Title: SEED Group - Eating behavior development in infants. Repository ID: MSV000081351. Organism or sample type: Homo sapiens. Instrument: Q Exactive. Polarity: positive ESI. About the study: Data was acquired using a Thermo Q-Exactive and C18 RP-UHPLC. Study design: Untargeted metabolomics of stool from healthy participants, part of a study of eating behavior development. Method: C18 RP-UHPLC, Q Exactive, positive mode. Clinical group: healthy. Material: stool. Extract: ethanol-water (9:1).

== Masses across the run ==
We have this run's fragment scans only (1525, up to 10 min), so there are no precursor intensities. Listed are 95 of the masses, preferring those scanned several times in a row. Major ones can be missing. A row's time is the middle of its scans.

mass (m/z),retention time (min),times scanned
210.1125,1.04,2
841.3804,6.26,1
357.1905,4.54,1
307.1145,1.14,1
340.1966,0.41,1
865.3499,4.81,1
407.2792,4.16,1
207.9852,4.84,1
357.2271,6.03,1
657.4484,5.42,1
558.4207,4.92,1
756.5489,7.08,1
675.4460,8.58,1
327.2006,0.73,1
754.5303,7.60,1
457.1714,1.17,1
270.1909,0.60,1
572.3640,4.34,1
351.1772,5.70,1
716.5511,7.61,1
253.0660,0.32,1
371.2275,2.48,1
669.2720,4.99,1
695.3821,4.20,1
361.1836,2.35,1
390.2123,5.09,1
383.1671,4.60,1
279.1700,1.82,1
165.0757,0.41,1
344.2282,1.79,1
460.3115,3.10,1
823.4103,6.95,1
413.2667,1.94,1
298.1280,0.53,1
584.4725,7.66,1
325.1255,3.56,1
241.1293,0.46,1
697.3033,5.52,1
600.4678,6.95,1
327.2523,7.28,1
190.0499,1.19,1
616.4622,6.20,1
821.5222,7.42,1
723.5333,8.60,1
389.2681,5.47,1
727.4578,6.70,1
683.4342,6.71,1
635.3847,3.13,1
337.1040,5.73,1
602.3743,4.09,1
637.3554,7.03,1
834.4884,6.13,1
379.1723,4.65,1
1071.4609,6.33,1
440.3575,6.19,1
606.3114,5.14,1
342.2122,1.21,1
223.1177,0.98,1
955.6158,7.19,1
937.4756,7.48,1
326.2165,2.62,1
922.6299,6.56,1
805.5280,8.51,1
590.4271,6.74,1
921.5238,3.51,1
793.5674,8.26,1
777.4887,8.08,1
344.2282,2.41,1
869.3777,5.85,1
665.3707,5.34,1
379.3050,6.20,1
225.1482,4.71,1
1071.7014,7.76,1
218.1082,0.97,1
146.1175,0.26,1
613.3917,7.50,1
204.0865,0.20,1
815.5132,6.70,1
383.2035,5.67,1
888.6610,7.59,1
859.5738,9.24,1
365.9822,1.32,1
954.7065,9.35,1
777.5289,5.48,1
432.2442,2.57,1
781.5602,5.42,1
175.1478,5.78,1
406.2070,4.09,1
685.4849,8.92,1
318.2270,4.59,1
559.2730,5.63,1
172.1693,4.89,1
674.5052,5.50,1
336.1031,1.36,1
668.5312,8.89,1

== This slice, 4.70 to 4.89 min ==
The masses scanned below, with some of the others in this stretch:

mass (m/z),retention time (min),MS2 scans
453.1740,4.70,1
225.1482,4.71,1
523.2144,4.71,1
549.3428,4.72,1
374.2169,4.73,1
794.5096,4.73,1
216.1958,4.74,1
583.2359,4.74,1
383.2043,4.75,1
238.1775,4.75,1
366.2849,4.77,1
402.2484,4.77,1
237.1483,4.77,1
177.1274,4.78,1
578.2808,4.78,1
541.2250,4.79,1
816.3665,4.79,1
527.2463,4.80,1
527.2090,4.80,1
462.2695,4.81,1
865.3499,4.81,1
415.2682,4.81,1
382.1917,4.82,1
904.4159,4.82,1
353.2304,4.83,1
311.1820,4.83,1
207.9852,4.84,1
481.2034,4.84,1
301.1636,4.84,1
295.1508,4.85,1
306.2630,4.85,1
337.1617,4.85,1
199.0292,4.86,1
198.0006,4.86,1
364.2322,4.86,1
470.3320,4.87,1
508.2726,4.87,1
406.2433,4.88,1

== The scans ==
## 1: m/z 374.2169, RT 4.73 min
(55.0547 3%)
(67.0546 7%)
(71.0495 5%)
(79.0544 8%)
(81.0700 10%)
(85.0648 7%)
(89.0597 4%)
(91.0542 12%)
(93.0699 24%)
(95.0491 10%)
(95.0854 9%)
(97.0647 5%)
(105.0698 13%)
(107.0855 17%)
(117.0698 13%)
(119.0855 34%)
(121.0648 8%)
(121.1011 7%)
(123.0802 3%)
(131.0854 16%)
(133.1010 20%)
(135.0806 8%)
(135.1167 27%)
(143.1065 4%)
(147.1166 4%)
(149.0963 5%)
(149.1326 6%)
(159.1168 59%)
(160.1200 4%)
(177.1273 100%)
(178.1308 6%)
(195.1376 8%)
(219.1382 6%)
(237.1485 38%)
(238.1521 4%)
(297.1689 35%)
C18H32NO7+; most likely C18H28O7 as [M+NH4]+. No structure assigned.
Peaks: 67.0546 = C5H7+ | 71.0495 = C4H7O+ | 79.0544 = C6H7+ | 81.0700 = C6H9+ | 85.0648 = C5H9O+ | 89.0597 = C4H9O2+ | 91.0542 = C7H7+ | 93.0699 = C7H9+ | 95.0491 = C6H7O+ | 95.0854 = C7H11+ | 97.0647 = C6H9O+ | 105.0698 = C8H9+ | 107.0855 = C8H11+ | 117.0698 = C9H9+ | 119.0855 = C9H11+ | 121.0648 = C8H9O+ | 121.1011 = C9H13+ | 131.0854 = C10H11+ | 135.0806 = C9H11O+ | 135.1167 = C10H15+ | 143.1065 = C8H15O2+ | 147.1166 = C11H15+ | 149.0963 = C10H13O+ | 149.1326 = C11H17+ | 159.1168 = C12H15+ | 177.1273 = C12H17O+ | 195.1376 = C12H19O2+ | 237.1485 = C14H21O3+ | 297.1689 = C16H25O5+ loss of C2H7NO2

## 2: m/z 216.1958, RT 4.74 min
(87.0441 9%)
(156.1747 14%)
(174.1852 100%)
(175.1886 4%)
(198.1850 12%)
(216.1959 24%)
The ion is C12H26NO2+.
Peaks: 87.0441 = C4H7O2+ | 156.1747 = C10H22N+ loss of C2H4O2 | 174.1852 = C10H24NO+ loss of C2H2O | 198.1850 = C12H24NO+ loss of H2O | 216.1959 = C12H26NO2+ (precursor)

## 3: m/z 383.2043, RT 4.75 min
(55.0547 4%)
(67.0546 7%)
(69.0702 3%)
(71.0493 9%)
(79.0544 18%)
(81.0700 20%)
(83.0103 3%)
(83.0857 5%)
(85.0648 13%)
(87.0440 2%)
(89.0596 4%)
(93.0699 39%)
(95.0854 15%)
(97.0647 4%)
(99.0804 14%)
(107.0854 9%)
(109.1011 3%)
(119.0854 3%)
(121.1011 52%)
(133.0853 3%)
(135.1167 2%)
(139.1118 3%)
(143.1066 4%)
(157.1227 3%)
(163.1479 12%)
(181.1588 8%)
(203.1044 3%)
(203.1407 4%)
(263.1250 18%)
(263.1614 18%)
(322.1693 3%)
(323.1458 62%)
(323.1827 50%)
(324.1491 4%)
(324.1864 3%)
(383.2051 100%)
C18H32NaO7+; most likely C18H32O7 as [M+Na]+. No structure assigned.
Peaks: 55.0547 = C4H7+ | 67.0546 = C5H7+ | 69.0702 = C5H9+ | 71.0493 = C4H7O+ | 79.0544 = C6H7+ | 81.0700 = C6H9+ | 83.0103 = C2H4NaO2+ | 83.0857 = C6H11+ | 85.0648 = C5H9O+ | 89.0596 = C4H9O2+ | 93.0699 = C7H9+ | 95.0854 = C7H11+ | 97.0647 = C6H9O+ | 99.0804 = C6H11O+ | 107.0854 = C8H11+ | 109.1011 = C8H13+ | 119.0854 = C9H11+ | 121.1011 = C9H13+ | 139.1118 = C9H15O+ | 143.1066 = C8H15O2+ | 157.1227 = C9H17O2+ | 163.1479 = C12H19+ | 181.1588 = C12H21O+ | 203.1044 = C11H16NaO2+ | 203.1407 = C12H20NaO+ | 263.1250 = C13H20NaO4+ | 263.1614 = C14H24NaO3+ | 323.1458 = C15H24NaO6+ loss of C3H8O | 323.1827 = C16H28NaO5+ loss of C2H4O2 | 383.2051 = C18H32NaO7+ (precursor)

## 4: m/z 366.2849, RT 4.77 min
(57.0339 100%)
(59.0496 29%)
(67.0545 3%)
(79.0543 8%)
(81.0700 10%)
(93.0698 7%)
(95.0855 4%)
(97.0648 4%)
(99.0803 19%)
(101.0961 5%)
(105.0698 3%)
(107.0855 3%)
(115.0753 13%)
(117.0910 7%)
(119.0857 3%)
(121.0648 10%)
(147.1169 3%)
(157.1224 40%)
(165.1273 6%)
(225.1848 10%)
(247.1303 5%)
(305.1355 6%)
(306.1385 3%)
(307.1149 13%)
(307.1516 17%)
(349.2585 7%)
C18H40NO6+; most likely C18H36O6 as [M+NH4]+. No structure assigned.
Candidates for C18H36O6 [M+NH4]+, with the chance of each: 1,5,9,13,17,21-hexaoxacyclotetracosane, C1COCCCOCCCOCCCOCCCOCCCOC1 (0.08) | CC1COC(C)COC(C)COC(C)COC(C)COC(C)CO1 (0.06) | C=CCOCC(C)OCC(C)OCC(C)OCC(C)OCC(C)O (0.04) | other (0.82)
Peaks: 57.0339 = C3H5O+ | 59.0496 = C3H7O+ | 79.0543 = C6H7+ | 81.0700 = C6H9+ | 93.0698 = C7H9+ | 99.0803 = C6H11O+ | 101.0961 = C6H13O+ | 115.0753 = C6H11O2+ | 117.0910 = C6H13O2+ | 121.0648 = C8H9O+ | 157.1224 = C9H17O2+ | 165.1273 = C11H17O+ | 349.2585 = C18H37O6+ loss of NH3

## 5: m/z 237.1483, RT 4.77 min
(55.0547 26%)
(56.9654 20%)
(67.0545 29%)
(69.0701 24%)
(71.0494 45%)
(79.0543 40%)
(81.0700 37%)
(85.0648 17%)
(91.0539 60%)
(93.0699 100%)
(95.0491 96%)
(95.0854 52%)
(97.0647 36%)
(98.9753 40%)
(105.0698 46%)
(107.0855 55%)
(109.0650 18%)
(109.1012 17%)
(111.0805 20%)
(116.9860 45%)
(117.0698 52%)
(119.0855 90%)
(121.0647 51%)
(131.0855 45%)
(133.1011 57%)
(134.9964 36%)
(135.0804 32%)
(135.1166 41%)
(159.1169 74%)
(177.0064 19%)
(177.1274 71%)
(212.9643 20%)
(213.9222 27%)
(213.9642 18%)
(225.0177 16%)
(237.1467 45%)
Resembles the [M+H]+ spectrum of Jasmonic acid (CCC=CCC1C(=O)CCC1CC(=O)O, m/z 211.1329); the precursor differs by +C2H2. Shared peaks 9, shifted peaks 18. Formula C14H20O3, [M+H]+. The formula is firmer than the structure.
Peaks: 55.0547 = C4H7+ | 67.0545 = C5H7+ | 69.0701 = C5H9+ | 71.0494 = C4H7O+ | 79.0543 = C6H7+ | 81.0700 = C6H9+ | 85.0648 = C5H9O+ | 91.0539 = C7H7+ | 93.0699 = C7H9+ | 95.0491 = C6H7O+ | 95.0854 = C7H11+ | 97.0647 = C6H9O+ | 105.0698 = C8H9+ | 107.0855 = C8H11+ | 109.0650 = C7H9O+ | 109.1012 = C8H13+ | 111.0805 = C7H11O+ | 117.0698 = C9H9+ | 119.0855 = C9H11+ | 121.0647 = C8H9O+ | 131.0855 = C10H11+ | 135.0804 = C9H11O+ | 135.1166 = C10H15+ | 159.1169 = C12H15+ loss of C2H6O3 | 177.1274 = C12H17O+ loss of C2H4O2 | 237.1467 = C14H21O3+ (precursor)

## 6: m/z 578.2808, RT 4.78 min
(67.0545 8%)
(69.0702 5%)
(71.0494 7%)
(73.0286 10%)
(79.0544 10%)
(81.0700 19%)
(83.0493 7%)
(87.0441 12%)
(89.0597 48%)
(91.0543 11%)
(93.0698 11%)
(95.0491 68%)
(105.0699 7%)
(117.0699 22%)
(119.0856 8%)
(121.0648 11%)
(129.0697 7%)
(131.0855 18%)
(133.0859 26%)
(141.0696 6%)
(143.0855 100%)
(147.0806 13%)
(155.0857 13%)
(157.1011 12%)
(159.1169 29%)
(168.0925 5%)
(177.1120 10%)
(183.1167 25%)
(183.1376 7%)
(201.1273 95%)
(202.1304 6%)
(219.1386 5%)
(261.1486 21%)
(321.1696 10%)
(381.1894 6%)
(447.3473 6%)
C26H44NO13+; most likely C26H40O13 as [M+NH4]+. No structure assigned.
Peaks: 67.0545 = C5H7+ | 69.0702 = C5H9+ | 71.0494 = C4H7O+ | 73.0286 = C3H5O2+ | 79.0544 = C6H7+ | 81.0700 = C6H9+ | 83.0493 = C5H7O+ | 87.0441 = C4H7O2+ | 89.0597 = C4H9O2+ | 91.0543 = C7H7+ | 93.0698 = C7H9+ | 95.0491 = C6H7O+ | 105.0699 = C8H9+ | 117.0699 = C9H9+ | 119.0856 = C9H11+ | 121.0648 = C8H9O+ | 129.0697 = C10H9+ | 131.0855 = C10H11+ | 141.0696 = C11H9+ | 143.0855 = C11H11+ | 147.0806 = C10H11O+ | 155.0857 = C12H11+ | 157.1011 = C12H13+ | 159.1169 = C12H15+ | 177.1120 = C8H17O4+ | 183.1167 = C14H15+ | 183.1376 = C11H19O2+ | 201.1273 = C14H17O+ | 219.1386 = C14H19O2+ | 261.1486 = C16H21O3+ | 321.1696 = C18H25O5+ | 381.1894 = C20H29O7+

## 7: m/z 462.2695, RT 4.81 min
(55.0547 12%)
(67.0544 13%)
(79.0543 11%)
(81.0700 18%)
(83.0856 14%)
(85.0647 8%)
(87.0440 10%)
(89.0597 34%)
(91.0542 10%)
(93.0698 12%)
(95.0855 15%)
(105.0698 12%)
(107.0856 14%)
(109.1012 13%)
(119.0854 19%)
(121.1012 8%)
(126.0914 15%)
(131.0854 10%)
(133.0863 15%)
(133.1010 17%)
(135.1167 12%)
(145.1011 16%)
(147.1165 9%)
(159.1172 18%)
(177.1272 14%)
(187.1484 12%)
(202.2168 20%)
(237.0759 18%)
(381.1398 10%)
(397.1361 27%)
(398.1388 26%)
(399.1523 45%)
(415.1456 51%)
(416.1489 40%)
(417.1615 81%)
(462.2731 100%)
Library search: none. Formula: undetermined. Small ions: 159.1172 C12H15+, 147.1165 C11H15+, 145.1011 C11H13+, 135.1167 C10H15+, 131.0854 C10H11+, 126.0914 C7H12NO+, 121.1012 C9H13+, 119.0854 C9H11+, 109.1012 C8H13+, 107.0856 C8H11+, 105.0698 C8H9+, 95.0855 C7H11+, 93.0698 C7H9+, 91.0542 C7H7+, 89.0597 C4H9O2+, 87.0440 C4H7O2+, 83.0856 C6H11+, 81.0700 C6H9+, 79.0543 C6H7+, 67.0544 C5H7+, 55.0547 C4H7+. Often a marker: 89.0597 (polyethylene glycol unit); isomers are possible.

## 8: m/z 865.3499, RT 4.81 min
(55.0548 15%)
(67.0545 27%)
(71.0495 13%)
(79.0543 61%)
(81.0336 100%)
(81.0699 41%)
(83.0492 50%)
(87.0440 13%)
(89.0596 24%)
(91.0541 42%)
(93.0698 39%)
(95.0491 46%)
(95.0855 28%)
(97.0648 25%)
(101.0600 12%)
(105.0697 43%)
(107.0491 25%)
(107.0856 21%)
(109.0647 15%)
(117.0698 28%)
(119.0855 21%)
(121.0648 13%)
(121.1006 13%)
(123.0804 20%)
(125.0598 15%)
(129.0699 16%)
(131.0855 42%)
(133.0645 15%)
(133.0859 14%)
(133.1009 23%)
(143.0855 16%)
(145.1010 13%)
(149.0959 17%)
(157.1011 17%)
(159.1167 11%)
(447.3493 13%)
Best ion formula, uncertain: C40H58NaO19+. Another ion of the same compound would help confirm this.
Peaks: 55.0548 = C4H7+ | 67.0545 = C5H7+ | 71.0495 = C4H7O+ | 79.0543 = C6H7+ | 81.0336 = C5H5O+ | 81.0699 = C6H9+ | 83.0492 = C5H7O+ | 87.0440 = C4H7O2+ | 89.0596 = C4H9O2+ | 91.0541 = C7H7+ | 93.0698 = C7H9+ | 95.0491 = C6H7O+ | 95.0855 = C7H11+ | 97.0648 = C6H9O+ | 101.0600 = C5H9O2+ | 105.0697 = C8H9+ | 107.0491 = C7H7O+ | 107.0856 = C8H11+ | 109.0647 = C7H9O+ | 117.0698 = C9H9+ | 119.0855 = C9H11+ | 121.0648 = C8H9O+ | 121.1006 = C9H13+ | 123.0804 = C8H11O+ | 125.0598 = C7H9O2+ | 129.0699 = C10H9+ | 131.0855 = C10H11+ | 133.0645 = C9H9O+ | 143.0855 = C11H11+ | 145.1010 = C11H13+ | 149.0959 = C10H13O+ | 157.1011 = C12H13+ | 159.1167 = C12H15+

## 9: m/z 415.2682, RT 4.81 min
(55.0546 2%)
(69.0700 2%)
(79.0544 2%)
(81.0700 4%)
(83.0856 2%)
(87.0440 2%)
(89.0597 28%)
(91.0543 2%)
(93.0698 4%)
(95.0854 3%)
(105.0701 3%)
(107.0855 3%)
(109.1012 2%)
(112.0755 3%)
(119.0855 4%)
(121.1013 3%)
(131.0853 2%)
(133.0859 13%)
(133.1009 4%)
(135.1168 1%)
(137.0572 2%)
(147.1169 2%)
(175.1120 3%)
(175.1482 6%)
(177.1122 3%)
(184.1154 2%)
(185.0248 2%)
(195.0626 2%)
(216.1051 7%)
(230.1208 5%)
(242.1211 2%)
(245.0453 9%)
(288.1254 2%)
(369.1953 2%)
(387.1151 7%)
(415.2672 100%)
Best ion formula, uncertain: C22H39O7+. Another ion of the same compound would help confirm this.
Peaks: 55.0546 = C4H7+ | 69.0700 = C5H9+ | 79.0544 = C6H7+ | 81.0700 = C6H9+ | 83.0856 = C6H11+ | 87.0440 = C4H7O2+ | 89.0597 = C4H9O2+ | 91.0543 = C7H7+ | 93.0698 = C7H9+ | 95.0854 = C7H11+ | 105.0701 = C8H9+ | 107.0855 = C8H11+ | 109.1012 = C8H13+ | 119.0855 = C9H11+ | 121.1013 = C9H13+ | 131.0853 = C10H11+ | 135.1168 = C10H15+ | 147.1169 = C11H15+ | 175.1120 = C12H15O+ | 175.1482 = C13H19+ | 177.1122 = C8H17O4+ | 415.2672 = C22H39O7+ (precursor)

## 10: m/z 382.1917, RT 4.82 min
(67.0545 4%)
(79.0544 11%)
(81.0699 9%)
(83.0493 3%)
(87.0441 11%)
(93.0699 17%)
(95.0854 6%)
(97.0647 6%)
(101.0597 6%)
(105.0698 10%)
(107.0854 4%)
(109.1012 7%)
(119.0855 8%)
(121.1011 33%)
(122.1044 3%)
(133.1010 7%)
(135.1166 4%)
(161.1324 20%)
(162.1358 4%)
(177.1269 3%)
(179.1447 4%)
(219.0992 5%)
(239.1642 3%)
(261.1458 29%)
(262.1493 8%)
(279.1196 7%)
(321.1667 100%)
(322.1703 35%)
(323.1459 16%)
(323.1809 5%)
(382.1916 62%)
C18H30NaO7+; most likely C18H30O7 as [M+Na]+. No structure assigned. The selected precursor is its M+1 isotope peak.

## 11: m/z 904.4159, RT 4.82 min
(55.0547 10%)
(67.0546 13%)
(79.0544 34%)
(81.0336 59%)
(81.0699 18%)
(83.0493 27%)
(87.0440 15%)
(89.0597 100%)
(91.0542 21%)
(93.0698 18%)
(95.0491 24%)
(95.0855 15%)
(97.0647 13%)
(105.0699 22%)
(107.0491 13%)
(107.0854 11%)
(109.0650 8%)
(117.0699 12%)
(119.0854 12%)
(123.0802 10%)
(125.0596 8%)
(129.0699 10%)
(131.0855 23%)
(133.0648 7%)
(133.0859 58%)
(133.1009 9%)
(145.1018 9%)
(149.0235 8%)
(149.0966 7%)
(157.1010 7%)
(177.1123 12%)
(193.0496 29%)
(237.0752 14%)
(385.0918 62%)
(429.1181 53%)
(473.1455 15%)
Best ion formula, uncertain: C42H66NO20+.
Peaks: 55.0547 = C4H7+ | 67.0546 = C5H7+ | 79.0544 = C6H7+ | 81.0336 = C5H5O+ | 81.0699 = C6H9+ | 83.0493 = C5H7O+ | 87.0440 = C4H7O2+ | 89.0597 = C4H9O2+ | 91.0542 = C7H7+ | 93.0698 = C7H9+ | 95.0491 = C6H7O+ | 95.0855 = C7H11+ | 97.0647 = C6H9O+ | 105.0699 = C8H9+ | 107.0491 = C7H7O+ | 107.0854 = C8H11+ | 109.0650 = C7H9O+ | 117.0699 = C9H9+ | 119.0854 = C9H11+ | 123.0802 = C8H11O+ | 125.0596 = C7H9O2+ | 129.0699 = C10H9+ | 131.0855 = C10H11+ | 133.0648 = C9H9O+ | 145.1018 = C11H13+ | 149.0235 = C8H5O3+ | 149.0966 = C10H13O+ | 157.1010 = C12H13+ | 177.1123 = C8H17O4+ | 193.0496 = C10H9O4+ | 237.0752 = C12H13O5+ | 385.0918 = C20H17O8+ | 429.1181 = C22H21O9+ | 473.1455 = C24H25O10+

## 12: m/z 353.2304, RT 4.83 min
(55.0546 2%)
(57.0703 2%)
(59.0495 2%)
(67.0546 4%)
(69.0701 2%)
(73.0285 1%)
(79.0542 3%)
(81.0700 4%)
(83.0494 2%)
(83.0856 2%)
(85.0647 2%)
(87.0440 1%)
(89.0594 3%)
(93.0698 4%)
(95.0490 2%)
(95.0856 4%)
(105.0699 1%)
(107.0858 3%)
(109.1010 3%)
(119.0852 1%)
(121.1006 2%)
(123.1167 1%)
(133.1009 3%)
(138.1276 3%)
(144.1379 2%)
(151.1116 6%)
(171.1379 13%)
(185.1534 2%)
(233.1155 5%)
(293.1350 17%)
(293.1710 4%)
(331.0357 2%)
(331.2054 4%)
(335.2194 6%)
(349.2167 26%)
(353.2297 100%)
C18H34NaO5+; most likely C18H34O5 as [M+Na]+. No structure assigned.
Peaks: 55.0546 = C4H7+ | 57.0703 = C4H9+ | 59.0495 = C3H7O+ | 67.0546 = C5H7+ | 69.0701 = C5H9+ | 73.0285 = C3H5O2+ | 79.0542 = C6H7+ | 81.0700 = C6H9+ | 83.0494 = C5H7O+ | 83.0856 = C6H11+ | 85.0647 = C5H9O+ | 87.0440 = C4H7O2+ | 93.0698 = C7H9+ | 95.0490 = C6H7O+ | 95.0856 = C7H11+ | 107.0858 = C8H11+ | 109.1010 = C8H13+ | 119.0852 = C9H11+ | 121.1006 = C9H13+ | 123.1167 = C9H15+ | 151.1116 = C10H15O+ | 171.1379 = C10H19O2+ | 185.1534 = C11H21O2+ | 293.1710 = C15H26NaO4+ loss of C3H8O | 335.2194 = C18H32NaO4+ loss of H2O | 353.2297 = C18H34NaO5+ (precursor)

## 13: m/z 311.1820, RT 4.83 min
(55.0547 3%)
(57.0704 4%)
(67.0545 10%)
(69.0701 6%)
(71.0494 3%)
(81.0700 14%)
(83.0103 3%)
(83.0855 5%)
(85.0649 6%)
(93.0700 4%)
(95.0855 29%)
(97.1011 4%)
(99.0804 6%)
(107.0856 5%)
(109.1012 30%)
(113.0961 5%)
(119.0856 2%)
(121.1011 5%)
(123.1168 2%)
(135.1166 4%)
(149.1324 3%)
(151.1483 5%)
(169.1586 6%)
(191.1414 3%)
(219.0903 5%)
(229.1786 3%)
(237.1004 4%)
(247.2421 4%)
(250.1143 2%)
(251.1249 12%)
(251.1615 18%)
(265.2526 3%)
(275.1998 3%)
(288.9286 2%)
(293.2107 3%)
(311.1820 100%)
C15H28NaO5+; most likely C15H28O5 as [M+Na]+. No structure assigned. A better scan would help confirm this.
Peaks: 55.0547 = C4H7+ | 57.0704 = C4H9+ | 67.0545 = C5H7+ | 69.0701 = C5H9+ | 71.0494 = C4H7O+ | 81.0700 = C6H9+ | 83.0103 = C2H4NaO2+ | 83.0855 = C6H11+ | 85.0649 = C5H9O+ | 93.0700 = C7H9+ | 95.0855 = C7H11+ | 97.1011 = C7H13+ | 99.0804 = C6H11O+ | 107.0856 = C8H11+ | 109.1012 = C8H13+ | 113.0961 = C7H13O+ | 119.0856 = C9H11+ | 121.1011 = C9H13+ | 123.1168 = C9H15+ | 135.1166 = C10H15+ | 149.1324 = C11H17+ | 151.1483 = C11H19+ | 169.1586 = C11H21O+ | 191.1414 = C11H20NaO+ | 229.1786 = C13H25O3+ loss of C2H3NaO2 | 251.1249 = C12H20NaO4+ loss of C3H8O | 251.1615 = C13H24NaO3+ loss of C2H4O2 | 311.1820 = C15H28NaO5+ (precursor)

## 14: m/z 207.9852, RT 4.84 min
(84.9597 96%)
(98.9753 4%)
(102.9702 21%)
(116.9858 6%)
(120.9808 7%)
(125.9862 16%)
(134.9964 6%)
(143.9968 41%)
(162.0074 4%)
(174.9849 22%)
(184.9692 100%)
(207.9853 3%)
Reads as inorganic or metal-containing ion.

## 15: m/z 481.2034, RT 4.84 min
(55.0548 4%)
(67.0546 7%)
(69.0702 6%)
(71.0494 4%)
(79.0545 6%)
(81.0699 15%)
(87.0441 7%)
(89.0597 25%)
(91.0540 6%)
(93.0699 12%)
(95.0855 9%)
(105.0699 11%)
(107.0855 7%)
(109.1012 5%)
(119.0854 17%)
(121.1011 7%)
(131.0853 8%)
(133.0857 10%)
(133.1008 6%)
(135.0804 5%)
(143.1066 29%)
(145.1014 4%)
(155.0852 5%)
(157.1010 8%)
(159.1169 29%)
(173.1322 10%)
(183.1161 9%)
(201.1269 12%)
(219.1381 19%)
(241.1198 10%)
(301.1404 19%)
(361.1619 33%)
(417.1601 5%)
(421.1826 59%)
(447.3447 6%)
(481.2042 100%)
C22H34NaO10+; most likely C22H34O10 as [M+Na]+. No structure assigned.
Peaks: 55.0548 = C4H7+ | 67.0546 = C5H7+ | 69.0702 = C5H9+ | 71.0494 = C4H7O+ | 79.0545 = C6H7+ | 81.0699 = C6H9+ | 87.0441 = C4H7O2+ | 89.0597 = C4H9O2+ | 91.0540 = C7H7+ | 93.0699 = C7H9+ | 95.0855 = C7H11+ | 105.0699 = C8H9+ | 107.0855 = C8H11+ | 109.1012 = C8H13+ | 119.0854 = C9H11+ | 121.1011 = C9H13+ | 131.0853 = C10H11+ | 135.0804 = C9H11O+ | 143.1066 = C8H15O2+ | 145.1014 = C11H13+ | 155.0852 = C12H11+ | 157.1010 = C12H13+ | 159.1169 = C12H15+ | 173.1322 = C13H17+ | 183.1161 = C14H15+ | 201.1269 = C14H17O+ | 219.1381 = C14H19O2+ | 241.1198 = C14H18NaO2+ | 301.1404 = C16H22NaO4+ | 361.1619 = C18H26NaO6+ | 421.1826 = C20H30NaO8+ loss of C2H4O2 | 481.2042 = C22H34NaO10+ (precursor)

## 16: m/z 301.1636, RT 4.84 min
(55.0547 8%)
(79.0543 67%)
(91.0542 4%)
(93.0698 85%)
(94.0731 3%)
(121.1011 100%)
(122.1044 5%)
C15H25O6+; most likely C15H24O6 as [M+H]+. No structure assigned.
Peaks: 55.0547 = C4H7+ | 79.0543 = C6H7+ | 93.0698 = C7H9+ | 121.1011 = C9H13+

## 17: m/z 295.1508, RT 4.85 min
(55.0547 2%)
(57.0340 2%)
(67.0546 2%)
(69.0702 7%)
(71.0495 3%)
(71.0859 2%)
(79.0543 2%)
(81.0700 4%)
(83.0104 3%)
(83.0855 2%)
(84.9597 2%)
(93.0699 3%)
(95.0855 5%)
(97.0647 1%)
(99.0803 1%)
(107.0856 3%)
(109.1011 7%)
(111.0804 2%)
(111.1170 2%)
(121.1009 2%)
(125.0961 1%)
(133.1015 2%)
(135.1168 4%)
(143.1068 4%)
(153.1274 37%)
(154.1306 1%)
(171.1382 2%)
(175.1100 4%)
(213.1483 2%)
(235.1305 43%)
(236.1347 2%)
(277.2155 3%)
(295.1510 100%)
C14H24NaO5+; most likely C14H24O5 as [M+Na]+. No structure assigned.
Peaks: 55.0547 = C4H7+ | 57.0340 = C3H5O+ | 67.0546 = C5H7+ | 69.0702 = C5H9+ | 71.0495 = C4H7O+ | 71.0859 = C5H11+ | 79.0543 = C6H7+ | 81.0700 = C6H9+ | 83.0104 = C2H4NaO2+ | 93.0699 = C7H9+ | 95.0855 = C7H11+ | 107.0856 = C8H11+ | 109.1011 = C8H13+ | 111.0804 = C7H11O+ | 111.1170 = C8H15+ | 121.1009 = C9H13+ | 135.1168 = C10H15+ | 143.1068 = C8H15O2+ | 153.1274 = C10H17O+ | 171.1382 = C10H19O2+ | 175.1100 = C10H16NaO+ | 213.1483 = C12H21O3+ loss of C2H3NaO2 | 235.1305 = C12H20NaO3+ loss of C2H4O2 | 295.1510 = C14H24NaO5+ (precursor)

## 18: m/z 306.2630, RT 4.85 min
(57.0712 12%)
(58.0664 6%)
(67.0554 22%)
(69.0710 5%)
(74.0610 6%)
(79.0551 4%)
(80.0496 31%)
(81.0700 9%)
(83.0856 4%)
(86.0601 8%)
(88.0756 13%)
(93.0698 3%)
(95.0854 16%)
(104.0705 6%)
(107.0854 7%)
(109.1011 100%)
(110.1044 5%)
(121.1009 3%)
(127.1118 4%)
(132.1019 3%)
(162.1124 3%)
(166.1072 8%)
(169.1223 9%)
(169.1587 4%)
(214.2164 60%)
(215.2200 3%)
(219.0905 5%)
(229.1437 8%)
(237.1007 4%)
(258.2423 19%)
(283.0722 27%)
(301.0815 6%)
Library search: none. Candidate ion formulas, none certain: C16H36NO4+ 0.18. Small ions: 104.0705 C4H10NO2+, 95.0854 C7H11+, 88.0756 C4H10NO+, 86.0601 C4H8NO+, 81.0700 C6H9+, 80.0496 C5H6N+.

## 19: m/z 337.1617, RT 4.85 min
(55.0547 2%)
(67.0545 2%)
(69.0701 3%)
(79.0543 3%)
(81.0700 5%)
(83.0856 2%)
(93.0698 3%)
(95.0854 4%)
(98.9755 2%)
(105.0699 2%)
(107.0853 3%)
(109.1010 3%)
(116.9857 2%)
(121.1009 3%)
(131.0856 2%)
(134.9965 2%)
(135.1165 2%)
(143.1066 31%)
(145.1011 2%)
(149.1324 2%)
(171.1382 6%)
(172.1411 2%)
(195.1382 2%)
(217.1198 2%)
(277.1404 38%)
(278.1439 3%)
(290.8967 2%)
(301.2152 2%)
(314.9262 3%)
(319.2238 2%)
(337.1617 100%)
C16H26NaO6+; most likely C16H26O6 as [M+Na]+. No structure assigned.
Peaks: 55.0547 = C4H7+ | 67.0545 = C5H7+ | 69.0701 = C5H9+ | 79.0543 = C6H7+ | 81.0700 = C6H9+ | 83.0856 = C6H11+ | 93.0698 = C7H9+ | 95.0854 = C7H11+ | 105.0699 = C8H9+ | 107.0853 = C8H11+ | 109.1010 = C8H13+ | 121.1009 = C9H13+ | 131.0856 = C10H11+ | 135.1165 = C10H15+ | 143.1066 = C8H15O2+ | 145.1011 = C11H13+ | 149.1324 = C11H17+ | 171.1382 = C10H19O2+ | 195.1382 = C12H19O2+ | 217.1198 = C12H18NaO2+ | 277.1404 = C14H22NaO4+ loss of C2H4O2 | 337.1617 = C16H26NaO6+ (precursor)

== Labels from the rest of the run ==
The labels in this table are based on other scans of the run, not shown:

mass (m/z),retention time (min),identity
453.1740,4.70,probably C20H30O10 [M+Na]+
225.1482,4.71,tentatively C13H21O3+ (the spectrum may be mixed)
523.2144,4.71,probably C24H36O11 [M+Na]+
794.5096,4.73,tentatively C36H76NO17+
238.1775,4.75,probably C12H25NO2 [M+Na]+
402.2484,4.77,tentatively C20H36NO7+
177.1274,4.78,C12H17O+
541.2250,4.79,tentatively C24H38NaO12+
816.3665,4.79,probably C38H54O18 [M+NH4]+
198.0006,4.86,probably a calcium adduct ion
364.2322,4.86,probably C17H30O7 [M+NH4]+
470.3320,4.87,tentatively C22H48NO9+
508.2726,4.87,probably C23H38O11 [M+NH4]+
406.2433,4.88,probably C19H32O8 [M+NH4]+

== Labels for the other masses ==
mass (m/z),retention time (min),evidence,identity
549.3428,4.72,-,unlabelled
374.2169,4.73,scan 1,probably C18H28O7 [M+NH4]+
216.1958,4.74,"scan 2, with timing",probably [M+H]+ of the molecule that gives 238.1775 (C12H25NO2)
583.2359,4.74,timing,probably [M+Na]+ of the molecule that gives 578.2808 (C26H40O13)
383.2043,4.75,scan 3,probably C18H32O7 [M+Na]+
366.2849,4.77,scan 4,probably C18H36O6 [M+NH4]+
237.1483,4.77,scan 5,probably C14H20O3 [M+H]+
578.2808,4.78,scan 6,probably C26H40O13 [M+NH4]+
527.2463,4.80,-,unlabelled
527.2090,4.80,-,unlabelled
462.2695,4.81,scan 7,unlabelled
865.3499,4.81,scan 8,tentatively C40H58NaO19+
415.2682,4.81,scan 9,tentatively C22H39O7+
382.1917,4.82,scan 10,perhaps an isotope peak of C18H30NaO7+
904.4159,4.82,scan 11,tentatively C42H66NO20+
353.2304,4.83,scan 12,probably C18H34O5 [M+Na]+
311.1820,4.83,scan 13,probably C15H28O5 [M+Na]+
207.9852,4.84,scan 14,probably an inorganic or metal-containing ion
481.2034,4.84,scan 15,probably C22H34O10 [M+Na]+
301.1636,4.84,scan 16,probably C15H24O6 [M+H]+
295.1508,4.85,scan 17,probably C14H24O5 [M+Na]+
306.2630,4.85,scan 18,unlabelled
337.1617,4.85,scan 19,probably C16H26O6 [M+Na]+
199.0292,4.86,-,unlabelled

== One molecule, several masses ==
- At 4.75 min, 2 masses probably come from one molecule, C12H25NO2: 238.1775 [M+Na]+ and 216.1958 [M+H]+.
- At 4.78 min, 2 masses probably come from one molecule, C26H40O13: 578.2808 [M+NH4]+ and 583.2359 [M+Na]+.